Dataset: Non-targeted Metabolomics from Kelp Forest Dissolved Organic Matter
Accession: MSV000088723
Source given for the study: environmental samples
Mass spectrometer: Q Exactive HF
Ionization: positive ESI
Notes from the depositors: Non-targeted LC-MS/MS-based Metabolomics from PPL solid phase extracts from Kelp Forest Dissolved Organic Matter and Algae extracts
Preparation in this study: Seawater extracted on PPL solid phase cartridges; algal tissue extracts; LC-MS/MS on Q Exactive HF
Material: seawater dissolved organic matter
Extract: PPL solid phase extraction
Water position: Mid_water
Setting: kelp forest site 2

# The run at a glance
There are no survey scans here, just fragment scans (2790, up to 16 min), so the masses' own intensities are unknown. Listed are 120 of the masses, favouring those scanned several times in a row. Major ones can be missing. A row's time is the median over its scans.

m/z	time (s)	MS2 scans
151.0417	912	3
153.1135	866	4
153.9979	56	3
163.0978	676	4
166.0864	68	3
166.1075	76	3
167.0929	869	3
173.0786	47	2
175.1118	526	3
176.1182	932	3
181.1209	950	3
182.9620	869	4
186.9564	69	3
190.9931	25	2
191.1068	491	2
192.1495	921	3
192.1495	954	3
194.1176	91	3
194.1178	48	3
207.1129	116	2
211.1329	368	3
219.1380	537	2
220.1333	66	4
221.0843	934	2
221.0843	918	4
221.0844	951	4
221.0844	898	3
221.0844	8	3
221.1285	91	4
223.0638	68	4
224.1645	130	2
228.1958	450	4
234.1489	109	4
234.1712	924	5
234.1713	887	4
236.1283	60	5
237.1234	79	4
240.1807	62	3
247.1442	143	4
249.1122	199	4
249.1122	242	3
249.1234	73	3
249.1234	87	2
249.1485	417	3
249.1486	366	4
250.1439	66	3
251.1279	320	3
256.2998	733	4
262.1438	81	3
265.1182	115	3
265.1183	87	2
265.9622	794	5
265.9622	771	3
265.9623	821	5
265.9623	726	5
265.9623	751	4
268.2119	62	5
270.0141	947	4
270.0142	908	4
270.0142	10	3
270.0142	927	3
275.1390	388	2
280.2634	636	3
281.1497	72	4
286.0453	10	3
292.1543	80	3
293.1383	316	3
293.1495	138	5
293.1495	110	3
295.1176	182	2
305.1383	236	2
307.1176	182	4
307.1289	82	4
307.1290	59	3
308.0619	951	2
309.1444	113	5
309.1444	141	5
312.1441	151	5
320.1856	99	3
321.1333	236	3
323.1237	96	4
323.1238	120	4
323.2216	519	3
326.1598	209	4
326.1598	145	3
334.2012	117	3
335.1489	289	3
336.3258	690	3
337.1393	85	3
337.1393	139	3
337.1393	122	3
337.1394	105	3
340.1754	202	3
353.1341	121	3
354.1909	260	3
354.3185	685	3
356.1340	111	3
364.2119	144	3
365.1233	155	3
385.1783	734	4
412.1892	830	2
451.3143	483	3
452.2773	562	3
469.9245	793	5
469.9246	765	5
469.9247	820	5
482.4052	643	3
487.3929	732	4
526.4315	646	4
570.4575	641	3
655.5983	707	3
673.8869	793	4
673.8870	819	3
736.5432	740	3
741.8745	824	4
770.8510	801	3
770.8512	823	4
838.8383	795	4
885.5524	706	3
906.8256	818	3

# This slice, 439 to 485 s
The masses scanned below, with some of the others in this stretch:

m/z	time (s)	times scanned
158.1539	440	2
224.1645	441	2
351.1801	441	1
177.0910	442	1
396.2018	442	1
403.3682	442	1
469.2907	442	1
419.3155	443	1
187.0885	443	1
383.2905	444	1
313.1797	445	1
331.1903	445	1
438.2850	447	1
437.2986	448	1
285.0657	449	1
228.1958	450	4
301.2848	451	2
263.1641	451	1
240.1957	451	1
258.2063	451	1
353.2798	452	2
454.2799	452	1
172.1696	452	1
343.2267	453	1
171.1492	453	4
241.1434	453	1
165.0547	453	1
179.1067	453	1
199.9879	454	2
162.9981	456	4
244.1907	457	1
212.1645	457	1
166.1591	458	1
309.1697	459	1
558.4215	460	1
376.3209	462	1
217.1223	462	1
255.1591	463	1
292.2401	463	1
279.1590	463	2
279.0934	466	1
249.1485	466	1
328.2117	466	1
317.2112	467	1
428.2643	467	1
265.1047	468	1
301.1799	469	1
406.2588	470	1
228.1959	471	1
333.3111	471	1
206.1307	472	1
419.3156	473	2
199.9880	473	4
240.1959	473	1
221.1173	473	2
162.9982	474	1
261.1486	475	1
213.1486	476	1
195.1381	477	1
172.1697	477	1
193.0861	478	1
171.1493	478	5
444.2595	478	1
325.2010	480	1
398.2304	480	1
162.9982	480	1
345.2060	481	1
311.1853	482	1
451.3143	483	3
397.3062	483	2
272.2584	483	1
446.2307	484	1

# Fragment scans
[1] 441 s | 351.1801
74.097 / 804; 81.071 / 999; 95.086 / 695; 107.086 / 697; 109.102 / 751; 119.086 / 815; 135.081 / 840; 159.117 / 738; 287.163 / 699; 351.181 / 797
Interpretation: Likely formula C19H26O6 ([M+H]+, ion C19H27O6+). Estimated probability 0.84.
Peak formulas, by exact mass: 81.071: C6H9+; 95.086: C7H11+; 107.086: C8H11+; 109.102: C8H13+; 119.086: C9H11+; 135.081: C9H11O+; 159.117: C12H15+ (loss of C7H12O6); 351.181: precursor

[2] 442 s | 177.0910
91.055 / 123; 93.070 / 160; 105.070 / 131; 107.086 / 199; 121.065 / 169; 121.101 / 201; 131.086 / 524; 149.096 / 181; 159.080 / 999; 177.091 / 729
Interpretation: The ion is C11H13O2+. A better scan would help confirm this. Estimated probability 0.98.
Peak formulas, by exact mass: 91.055: C7H7+ (loss of C4H6O2); 93.070: C7H9+ (loss of C4H4O2); 105.070: C8H9+ (loss of C3H4O2); 107.086: C8H11+ (loss of C3H2O2); 121.065: C8H9O+ (loss of C3H4O); 121.101: C9H13+ (loss of C2O2); 131.086: C10H11+ (loss of CH2O2); 149.096: C10H13O+ (loss of CO); 159.080: C11H11O+ (loss of H2O); 177.091: precursor

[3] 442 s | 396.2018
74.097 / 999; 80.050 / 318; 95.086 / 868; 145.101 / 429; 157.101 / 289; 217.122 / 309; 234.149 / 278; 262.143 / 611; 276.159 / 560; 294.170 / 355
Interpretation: The ion is C20H30NO7+. Estimated probability 1.00. Class: Carboxylic acids and derivatives.
Peak formulas, by exact mass: 74.097: C4H12N+; 80.050: C5H6N+; 95.086: C7H11+; 145.101: C11H13+; 157.101: C12H13+; 217.122: C14H17O2+ (loss of C6H13NO5); 234.149: C14H20NO2+ (loss of C6H10O5); 294.170: C16H24NO4+ (loss of C4H6O3)

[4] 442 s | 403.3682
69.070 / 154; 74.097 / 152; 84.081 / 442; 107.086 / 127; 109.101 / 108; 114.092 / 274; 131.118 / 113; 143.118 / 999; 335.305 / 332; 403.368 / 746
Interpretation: Likely formula C26H46N2O ([M+H]+, ion C26H47N2O+). Estimated probability 0.84.
Peak formulas, by exact mass: 69.070: C5H9+; 74.097: C4H12N+; 84.081: C5H10N+; 107.086: C8H11+; 109.101: C8H13+; 114.092: C6H12NO+; 131.118: C6H15N2O+; 143.118: C7H15N2O+; 403.368: precursor

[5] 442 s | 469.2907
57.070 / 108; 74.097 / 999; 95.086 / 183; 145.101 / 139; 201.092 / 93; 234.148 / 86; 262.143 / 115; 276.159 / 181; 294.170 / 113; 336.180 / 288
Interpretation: By mass alone: 145.101 C11H13+, 95.086 C7H11+, 74.097 C4H12N+, 57.070 C4H9+.

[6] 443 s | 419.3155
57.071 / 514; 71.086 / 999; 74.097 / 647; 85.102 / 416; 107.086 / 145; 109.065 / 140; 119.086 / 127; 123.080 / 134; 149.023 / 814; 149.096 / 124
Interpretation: Tentatively Diisononyl phthalate, CC(C)CCCCCCOC(=O)c1ccccc1C(=O)OCCCCCCC(C)C or a related isomer (C26H42O4, [M+H]+). Estimated probability 0.61. Class: Benzene and substituted derivatives.
Peak formulas, by exact mass: 57.071: C4H9+; 71.086: C5H11+; 85.102: C6H13+; 107.086: C8H11+; 109.065: C7H9O+; 119.086: C9H11+; 123.080: C8H11O+; 149.023: C8H5O3+; 149.096: C10H13O+

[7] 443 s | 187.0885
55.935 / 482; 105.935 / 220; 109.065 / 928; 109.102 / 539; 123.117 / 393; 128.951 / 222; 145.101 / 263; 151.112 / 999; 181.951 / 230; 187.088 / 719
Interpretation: Tentative composition C10H16ClO+. Estimated probability 0.84.
Peak formulas, by exact mass: 109.065: C7H9O+ (loss of C3H7Cl); 109.102: C8H13+ (loss of C2H3ClO); 123.117: C9H15+ (loss of CHClO); 151.112: C10H15O+ (loss of HCl); 187.088: precursor
Possible structures for C10H15ClO [M+H]+ (probability): 0.09 6-(2-chloropropan-2-yl)-3-methylcyclohex-2-en-1-one, CC1=CC(=O)C(C(C)(C)Cl)CC1; 0.07 2,2,4-trimethylcyclohex-3-ene-1-carbonyl chloride, CC1=CC(C)(C)C(C(=O)Cl)CC1; 0.06 5-(2-chloropropan-2-yl)-2-methylcyclohex-2-en-1-one, CC1=CCC(C(C)(C)Cl)CC1=O; 0.04 1-chloro-3,3-dimethylbicyclo[2.2.2]octan-2-one, CC1(C)C(=O)C2(Cl)CCC1CC2; 0.74 other

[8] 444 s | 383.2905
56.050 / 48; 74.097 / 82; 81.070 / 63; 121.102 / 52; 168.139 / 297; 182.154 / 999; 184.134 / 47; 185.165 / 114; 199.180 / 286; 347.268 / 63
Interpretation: Likely formula C21H38N2O4 ([M+H]+, ion C21H39N2O4+). Estimated probability 0.84.
Peak formulas, by exact mass: 56.050: C3H6N+; 74.097: C4H12N+; 81.070: C6H9+; 121.102: C9H13+; 168.139: C10H18NO+; 182.154: C11H20NO+; 184.134: C10H18NO2+ (loss of C11H21NO2); 185.165: C10H21N2O+ (loss of C11H18O3); 199.180: C11H23N2O+ (loss of C10H16O3)

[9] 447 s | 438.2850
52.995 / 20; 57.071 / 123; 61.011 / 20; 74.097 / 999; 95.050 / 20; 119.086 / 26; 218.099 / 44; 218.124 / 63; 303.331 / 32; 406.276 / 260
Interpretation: Tentative composition C24H40NO6+. Estimated probability 0.55.
Peak formulas, by exact mass: 57.071: C4H9+; 74.097: C4H12N+

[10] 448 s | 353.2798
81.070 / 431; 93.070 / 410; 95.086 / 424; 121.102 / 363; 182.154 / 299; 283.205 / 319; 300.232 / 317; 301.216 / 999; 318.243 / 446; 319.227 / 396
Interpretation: Losses from the precursor: H2O + NH3 to 318.243. By mass alone: 121.102 C9H13+, 95.086 C7H11+, 93.070 C7H9+, 81.070 C6H9+.

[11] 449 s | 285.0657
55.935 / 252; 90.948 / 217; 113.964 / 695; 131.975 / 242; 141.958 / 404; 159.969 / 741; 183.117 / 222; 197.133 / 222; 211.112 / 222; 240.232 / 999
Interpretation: Unassigned.

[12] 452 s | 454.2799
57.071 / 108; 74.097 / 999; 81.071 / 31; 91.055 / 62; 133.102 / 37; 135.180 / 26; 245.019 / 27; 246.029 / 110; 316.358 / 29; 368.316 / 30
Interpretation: Tentative composition C24H40NO7+. Estimated probability 0.52.
Peak formulas, by exact mass: 57.071: C4H9+; 74.097: C4H12N+; 91.055: C7H7+

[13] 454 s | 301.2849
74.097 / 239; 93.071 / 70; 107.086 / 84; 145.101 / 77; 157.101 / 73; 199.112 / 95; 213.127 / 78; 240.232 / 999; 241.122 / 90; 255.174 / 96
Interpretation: Likely formula C17H36N2O2 ([M+H]+, ion C17H37N2O2+). Estimated probability 0.80.
Peak formulas, by exact mass: 74.097: C4H12N+; 93.071: C7H9+; 107.086: C8H11+; 145.101: C11H13+; 240.232: C15H30NO+ (loss of C2H7NO)

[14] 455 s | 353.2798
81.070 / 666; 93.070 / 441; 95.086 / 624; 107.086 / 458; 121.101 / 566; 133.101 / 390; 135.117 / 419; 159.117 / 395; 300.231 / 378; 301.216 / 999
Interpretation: By mass alone: 135.117 C10H15+, 133.101 C10H13+, 121.101 C9H13+, 107.086 C8H11+, 95.086 C7H11+, 93.070 C7H9+, 81.070 C6H9+.

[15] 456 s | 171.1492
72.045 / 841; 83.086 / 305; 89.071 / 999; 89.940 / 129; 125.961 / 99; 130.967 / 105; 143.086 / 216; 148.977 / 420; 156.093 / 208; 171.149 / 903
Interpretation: [M+H]+ of C9H18N2O; best candidate, uncertain: 3-Cyclohexyl-1,1-dimethylurea, CN(C)C(=O)NC1CCCCC1. Estimated probability 0.54.
Peak formulas, by exact mass: 72.045: C3H6NO+ (loss of C6H13N); 83.086: C6H11+ (loss of C3H8N2O); 89.071: C3H9N2O+ (loss of C6H10); 171.149: precursor
Possible structures for C9H18N2O [M+H]+ (probability): 0.54 3-Cyclohexyl-1,1-dimethylurea, CN(C)C(=O)NC1CCCCC1; 0.46 other

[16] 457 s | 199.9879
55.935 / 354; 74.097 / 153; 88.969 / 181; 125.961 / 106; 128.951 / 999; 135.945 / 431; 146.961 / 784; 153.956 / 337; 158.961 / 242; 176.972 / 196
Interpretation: Reads as inorganic or metal-containing ion. Estimated probability 0.80.

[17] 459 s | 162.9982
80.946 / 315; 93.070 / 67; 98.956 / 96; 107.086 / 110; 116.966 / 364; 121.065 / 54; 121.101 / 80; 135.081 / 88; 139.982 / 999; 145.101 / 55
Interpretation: Reads as inorganic or metal-containing ion. A better scan would help confirm this. Estimated probability 0.78.

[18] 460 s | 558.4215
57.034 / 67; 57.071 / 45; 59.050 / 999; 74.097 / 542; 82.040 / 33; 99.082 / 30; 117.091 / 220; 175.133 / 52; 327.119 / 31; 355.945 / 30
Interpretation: The ion is C27H60NO10+. Estimated probability 0.97. Class: Organooxygen compounds.
Peak formulas, by exact mass: 57.034: C3H5O+; 57.071: C4H9+; 59.050: C3H7O+; 117.091: C6H13O2+; 175.133: C9H19O3+

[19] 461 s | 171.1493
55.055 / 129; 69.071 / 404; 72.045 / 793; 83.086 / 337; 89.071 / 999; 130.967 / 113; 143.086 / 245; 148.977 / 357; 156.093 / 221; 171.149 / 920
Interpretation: [M+H]+ of C9H18N2O; best candidate, uncertain: 3-Cyclohexyl-1,1-dimethylurea, CN(C)C(=O)NC1CCCCC1. Estimated probability 0.53.
Peak formulas, by exact mass: 55.055: C4H7+ (loss of C5H12N2O); 69.071: C5H9+ (loss of C4H10N2O); 72.045: C3H6NO+ (loss of C6H13N); 83.086: C6H11+ (loss of C3H8N2O); 89.071: C3H9N2O+ (loss of C6H10); 171.149: precursor
Possible structures for C9H18N2O [M+H]+ (probability): 0.53 3-Cyclohexyl-1,1-dimethylurea, CN(C)C(=O)NC1CCCCC1; 0.47 other

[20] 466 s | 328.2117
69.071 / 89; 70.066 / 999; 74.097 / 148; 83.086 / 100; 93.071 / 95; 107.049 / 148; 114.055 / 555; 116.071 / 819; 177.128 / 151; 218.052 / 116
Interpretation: The ion is C17H30NO5+. Estimated probability 1.00. Class: Carboxylic acids and derivatives.
Peak formulas, by exact mass: 69.071: C5H9+; 70.066: C4H8N+; 74.097: C4H12N+; 83.086: C6H11+; 93.071: C7H9+; 107.049: C7H7O+; 114.055: C5H8NO2+; 116.071: C5H10NO2+; 177.128: C12H17O+ (loss of C5H13NO4)

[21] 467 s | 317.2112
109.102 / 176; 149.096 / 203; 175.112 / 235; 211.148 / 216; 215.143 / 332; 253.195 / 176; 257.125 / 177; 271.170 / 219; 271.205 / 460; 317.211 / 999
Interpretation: The ion is C20H29O3+. Estimated probability 1.00.
Peak formulas, by exact mass: 109.102: C8H13+; 149.096: C10H13O+ (loss of C10H16O2); 175.112: C12H15O+ (loss of C8H14O2); 211.148: C16H19+ (loss of C4H10O3); 215.143: C15H19O+ (loss of C5H10O2); 271.170: C18H23O2+ (loss of C2H6O); 271.205: C19H27O+ (loss of CH2O2); 317.211: precursor
Possible structures (probability): 0.07 CC(C)C1C=CC2=C(CCC3C(C)(C(=O)O)CCCC23C)C1=O as [M+H]+; 0.07 7-oxo-13-epi-pimara-8,15-dien-18-oic acid, C=CC1(C)CCC2=C(C1)C(=O)CC1C(C)(C(=O)O)CCCC21C as [M+H]+; 0.05 CC(C)C1(O)C=C2C(=O)CC3C(C)(C(=O)O)CCCC3(C)C2CC1 as [M+H-H2O]+; 0.03 C=C1C(=O)C23CCC4C(C)(C(=O)O)CCCC4(C)C2CCC1C3 as [M+H]+; 0.03 C=CC1(C)CCC2=C(CCC3C(C)(C(=O)O)CCCC23C)C1=O as [M+H]+; 0.75 other

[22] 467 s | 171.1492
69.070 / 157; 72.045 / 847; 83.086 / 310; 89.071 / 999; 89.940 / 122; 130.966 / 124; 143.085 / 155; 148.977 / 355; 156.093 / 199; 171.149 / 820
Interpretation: Likely formula C9H18N2O ([M+H]+, ion C9H19N2O+). Estimated probability 0.87.
Peak formulas, by exact mass: 69.070: C5H9+ (loss of C4H10N2O); 72.045: C3H6NO+ (loss of C6H13N); 83.086: C6H11+ (loss of C3H8N2O); 89.071: C3H9N2O+ (loss of C6H10); 171.149: precursor
Possible structures for C9H18N2O [M+H]+ (probability): 0.24 3-Cyclohexyl-1,1-dimethylurea, CN(C)C(=O)NC1CCCCC1; 0.76 other

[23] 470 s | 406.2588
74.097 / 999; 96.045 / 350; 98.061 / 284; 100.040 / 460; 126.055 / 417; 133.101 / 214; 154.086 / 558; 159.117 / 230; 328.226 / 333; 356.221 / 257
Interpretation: The ion is C23H36NO5+. Estimated probability 0.98.
Peak formulas, by exact mass: 74.097: C4H12N+; 96.045: C5H6NO+; 98.061: C5H8NO+; 100.040: C4H6NO2+; 126.055: C6H8NO2+; 133.101: C10H13+; 154.086: C8H12NO2+; 159.117: C12H15+

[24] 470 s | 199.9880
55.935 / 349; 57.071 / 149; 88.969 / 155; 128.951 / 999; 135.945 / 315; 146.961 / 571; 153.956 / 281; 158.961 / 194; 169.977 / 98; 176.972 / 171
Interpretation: Reads as inorganic or metal-containing ion. Estimated probability 0.80.

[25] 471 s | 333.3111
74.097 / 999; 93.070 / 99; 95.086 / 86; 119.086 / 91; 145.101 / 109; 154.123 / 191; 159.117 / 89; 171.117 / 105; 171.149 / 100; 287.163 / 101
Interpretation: By mass alone: 119.086 C9H11+, 95.086 C7H11+, 93.070 C7H9+, 74.097 C4H12N+. Candidate ion formulas, none certain: C18H41N2O3+, score 0.33.

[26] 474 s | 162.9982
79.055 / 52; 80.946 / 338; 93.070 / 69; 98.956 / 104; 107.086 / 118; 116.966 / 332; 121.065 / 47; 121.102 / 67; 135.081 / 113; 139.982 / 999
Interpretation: Reads as inorganic or metal-containing ion. A better scan would help confirm this. Estimated probability 0.78.

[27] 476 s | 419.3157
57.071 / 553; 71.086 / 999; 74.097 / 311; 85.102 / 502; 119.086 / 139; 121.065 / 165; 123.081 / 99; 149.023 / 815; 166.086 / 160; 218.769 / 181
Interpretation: [M+H]+ of C26H42O4; probably Diisononyl phthalate, CC(C)CCCCCCOC(=O)c1ccccc1C(=O)OCCCCCCC(C)C or a near isomer. Estimated probability 0.80. Class: Benzene and substituted derivatives.
Peak formulas, by exact mass: 57.071: C4H9+; 71.086: C5H11+; 85.102: C6H13+; 119.086: C9H11+; 121.065: C8H9O+; 123.081: C8H11O+; 149.023: C8H5O3+

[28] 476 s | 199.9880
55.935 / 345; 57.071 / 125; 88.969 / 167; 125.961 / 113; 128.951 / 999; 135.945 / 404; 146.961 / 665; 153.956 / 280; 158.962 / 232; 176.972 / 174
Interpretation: Reads as inorganic or metal-containing ion. Estimated probability 0.80.

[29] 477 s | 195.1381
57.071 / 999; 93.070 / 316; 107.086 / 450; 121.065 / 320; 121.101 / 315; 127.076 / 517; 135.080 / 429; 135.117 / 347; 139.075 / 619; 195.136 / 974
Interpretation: Losses from the precursor: C4H8 to 139.075, C2H4O2 to 135.117, C5H8 to 127.076. By mass alone: 135.117 C10H15+, 135.080 C9H11O+, 127.076 C7H11O2+, 121.101 C9H13+, 121.065 C8H9O+, 107.086 C8H11+, 93.070 C7H9+.

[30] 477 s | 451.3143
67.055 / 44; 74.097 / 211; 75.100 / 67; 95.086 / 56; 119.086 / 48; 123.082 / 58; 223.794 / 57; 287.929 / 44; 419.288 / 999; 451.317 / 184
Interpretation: By mass alone: 95.086 C7H11+, 74.097 C4H12N+.

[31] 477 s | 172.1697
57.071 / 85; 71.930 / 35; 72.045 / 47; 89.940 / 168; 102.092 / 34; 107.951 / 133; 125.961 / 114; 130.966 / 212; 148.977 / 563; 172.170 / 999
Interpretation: Tentative composition C10H22NO+. Much of the strong signal is not assigned to this ion.

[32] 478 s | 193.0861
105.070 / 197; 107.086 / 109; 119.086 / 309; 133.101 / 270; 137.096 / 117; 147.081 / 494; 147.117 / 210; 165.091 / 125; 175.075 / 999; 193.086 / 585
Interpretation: Likely formula C11H12O3 ([M+H]+, ion C11H13O3+). Estimated probability 0.81.
Peak formulas, by exact mass: 105.070: C8H9+ (loss of C3H4O3); 107.086: C8H11+ (loss of C3H2O3); 119.086: C9H11+ (loss of C2H2O3); 137.096: C9H13O+ (loss of C2O2); 147.081: C10H11O+ (loss of CH2O2); 165.091: C10H13O2+ (loss of CO); 175.075: C11H11O2+ (loss of H2O); 193.086: precursor

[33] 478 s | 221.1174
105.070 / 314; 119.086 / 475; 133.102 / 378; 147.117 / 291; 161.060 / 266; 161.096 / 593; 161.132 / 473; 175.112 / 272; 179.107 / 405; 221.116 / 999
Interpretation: Losses from the precursor: C2H2O to 179.107, CH2O2 to 175.112, C2H4O2 to 161.096, C2H2O3 to 147.117. By mass alone: 161.096 C11H13O+, 133.102 C10H13+, 119.086 C9H11+, 105.070 C8H9+.

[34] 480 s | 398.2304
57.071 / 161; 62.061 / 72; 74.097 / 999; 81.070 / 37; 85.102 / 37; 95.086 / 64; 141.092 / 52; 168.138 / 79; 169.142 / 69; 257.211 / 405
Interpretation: Fragments are those of a lysophosphatidylethanolamine. Mass fits LPE 12:0, C17H36NO7P, as [M+H]+.
Peak formulas, by exact mass: 57.071: C4H9+; 62.061: C2H8NO+; 74.097: C4H12N+; 95.086: C7H11+; 141.092: C8H13O2+; 168.138: C10H18NO+

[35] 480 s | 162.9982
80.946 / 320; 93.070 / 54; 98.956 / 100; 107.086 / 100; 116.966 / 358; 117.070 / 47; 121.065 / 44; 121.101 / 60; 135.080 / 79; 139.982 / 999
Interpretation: Reads as inorganic or metal-containing ion. Estimated probability 0.80.

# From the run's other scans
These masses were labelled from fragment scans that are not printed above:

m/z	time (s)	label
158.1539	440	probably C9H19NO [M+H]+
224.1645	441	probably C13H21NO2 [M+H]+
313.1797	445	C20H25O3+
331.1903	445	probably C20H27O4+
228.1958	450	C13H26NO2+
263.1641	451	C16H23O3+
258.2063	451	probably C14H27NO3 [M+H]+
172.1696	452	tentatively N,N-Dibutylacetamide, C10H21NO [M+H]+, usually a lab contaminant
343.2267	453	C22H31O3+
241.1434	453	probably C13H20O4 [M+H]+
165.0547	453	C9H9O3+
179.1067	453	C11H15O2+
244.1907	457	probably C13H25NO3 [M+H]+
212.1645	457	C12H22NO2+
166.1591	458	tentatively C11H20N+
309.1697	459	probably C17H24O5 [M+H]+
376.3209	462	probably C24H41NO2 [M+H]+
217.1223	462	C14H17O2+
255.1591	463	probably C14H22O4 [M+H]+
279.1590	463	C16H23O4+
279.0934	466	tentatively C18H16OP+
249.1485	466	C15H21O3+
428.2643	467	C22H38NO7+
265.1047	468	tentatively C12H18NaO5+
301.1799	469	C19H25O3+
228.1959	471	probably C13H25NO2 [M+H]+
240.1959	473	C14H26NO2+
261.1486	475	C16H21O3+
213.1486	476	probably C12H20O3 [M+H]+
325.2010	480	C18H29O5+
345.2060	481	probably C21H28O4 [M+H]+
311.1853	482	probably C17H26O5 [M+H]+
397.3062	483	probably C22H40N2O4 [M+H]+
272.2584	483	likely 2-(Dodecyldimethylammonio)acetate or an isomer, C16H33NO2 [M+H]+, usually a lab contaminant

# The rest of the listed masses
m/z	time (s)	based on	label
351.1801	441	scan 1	probably C19H26O6 [M+H]+
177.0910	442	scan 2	probably C11H13O2+
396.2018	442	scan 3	C20H30NO7+
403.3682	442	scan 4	probably C26H46N2O [M+H]+
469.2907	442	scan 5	unknown
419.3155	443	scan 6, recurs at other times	tentatively Diisononyl phthalate or an isomer, C26H42O4 [M+H]+, usually a lab contaminant (perhaps background, or a peak's tail)
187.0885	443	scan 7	tentatively C10H16ClO+
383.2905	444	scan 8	probably C21H38N2O4 [M+H]+
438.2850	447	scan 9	tentatively C24H40NO6+
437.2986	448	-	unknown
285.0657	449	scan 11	unknown
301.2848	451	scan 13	probably C17H36N2O2 [M+H]+
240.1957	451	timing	probably [M+H-H2O]+ of the molecule that gives 258.2063 (C14H27NO3)
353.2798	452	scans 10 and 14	unknown
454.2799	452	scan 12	tentatively C24H40NO7+
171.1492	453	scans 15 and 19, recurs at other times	tentatively 3-Cyclohexyl-1,1-dimethylurea, C9H18N2O [M+H]+ (perhaps background, or a peak's tail)
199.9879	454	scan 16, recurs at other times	probably an inorganic or metal-containing ion (perhaps background, or a peak's tail)
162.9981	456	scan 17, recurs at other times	probably an inorganic or metal-containing ion (perhaps background, or a peak's tail)
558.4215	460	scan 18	C27H60NO10+
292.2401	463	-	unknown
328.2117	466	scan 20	C17H30NO5+
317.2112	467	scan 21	C20H29O3+
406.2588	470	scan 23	C23H36NO5+
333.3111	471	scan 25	unknown
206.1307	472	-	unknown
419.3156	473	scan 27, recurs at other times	likely Diisononyl phthalate or an isomer, C26H42O4 [M+H]+, usually a lab contaminant (perhaps background, or a peak's tail)
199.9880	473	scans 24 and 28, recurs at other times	probably an inorganic or metal-containing ion (perhaps background, or a peak's tail)
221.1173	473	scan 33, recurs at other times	unknown (perhaps background, or a peak's tail)
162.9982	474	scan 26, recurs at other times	probably an inorganic or metal-containing ion (perhaps background, or a peak's tail)
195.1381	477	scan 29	unknown
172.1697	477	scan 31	tentatively C10H22NO+ (the spectrum may be mixed)
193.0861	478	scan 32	probably C11H12O3 [M+H]+
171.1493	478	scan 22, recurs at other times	probably C9H18N2O [M+H]+ (perhaps background, or a peak's tail)
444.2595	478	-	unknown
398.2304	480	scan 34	LPE 12:0, C17H36NO7P [M+H]+
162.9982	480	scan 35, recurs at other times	probably an inorganic or metal-containing ion (perhaps background, or a peak's tail)
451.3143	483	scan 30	unknown
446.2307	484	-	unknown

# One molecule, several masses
- At 451 s, 2 masses probably come from one molecule, C14H27NO3: 258.2063 [M+H]+ and 240.1957 [M+H-H2O]+.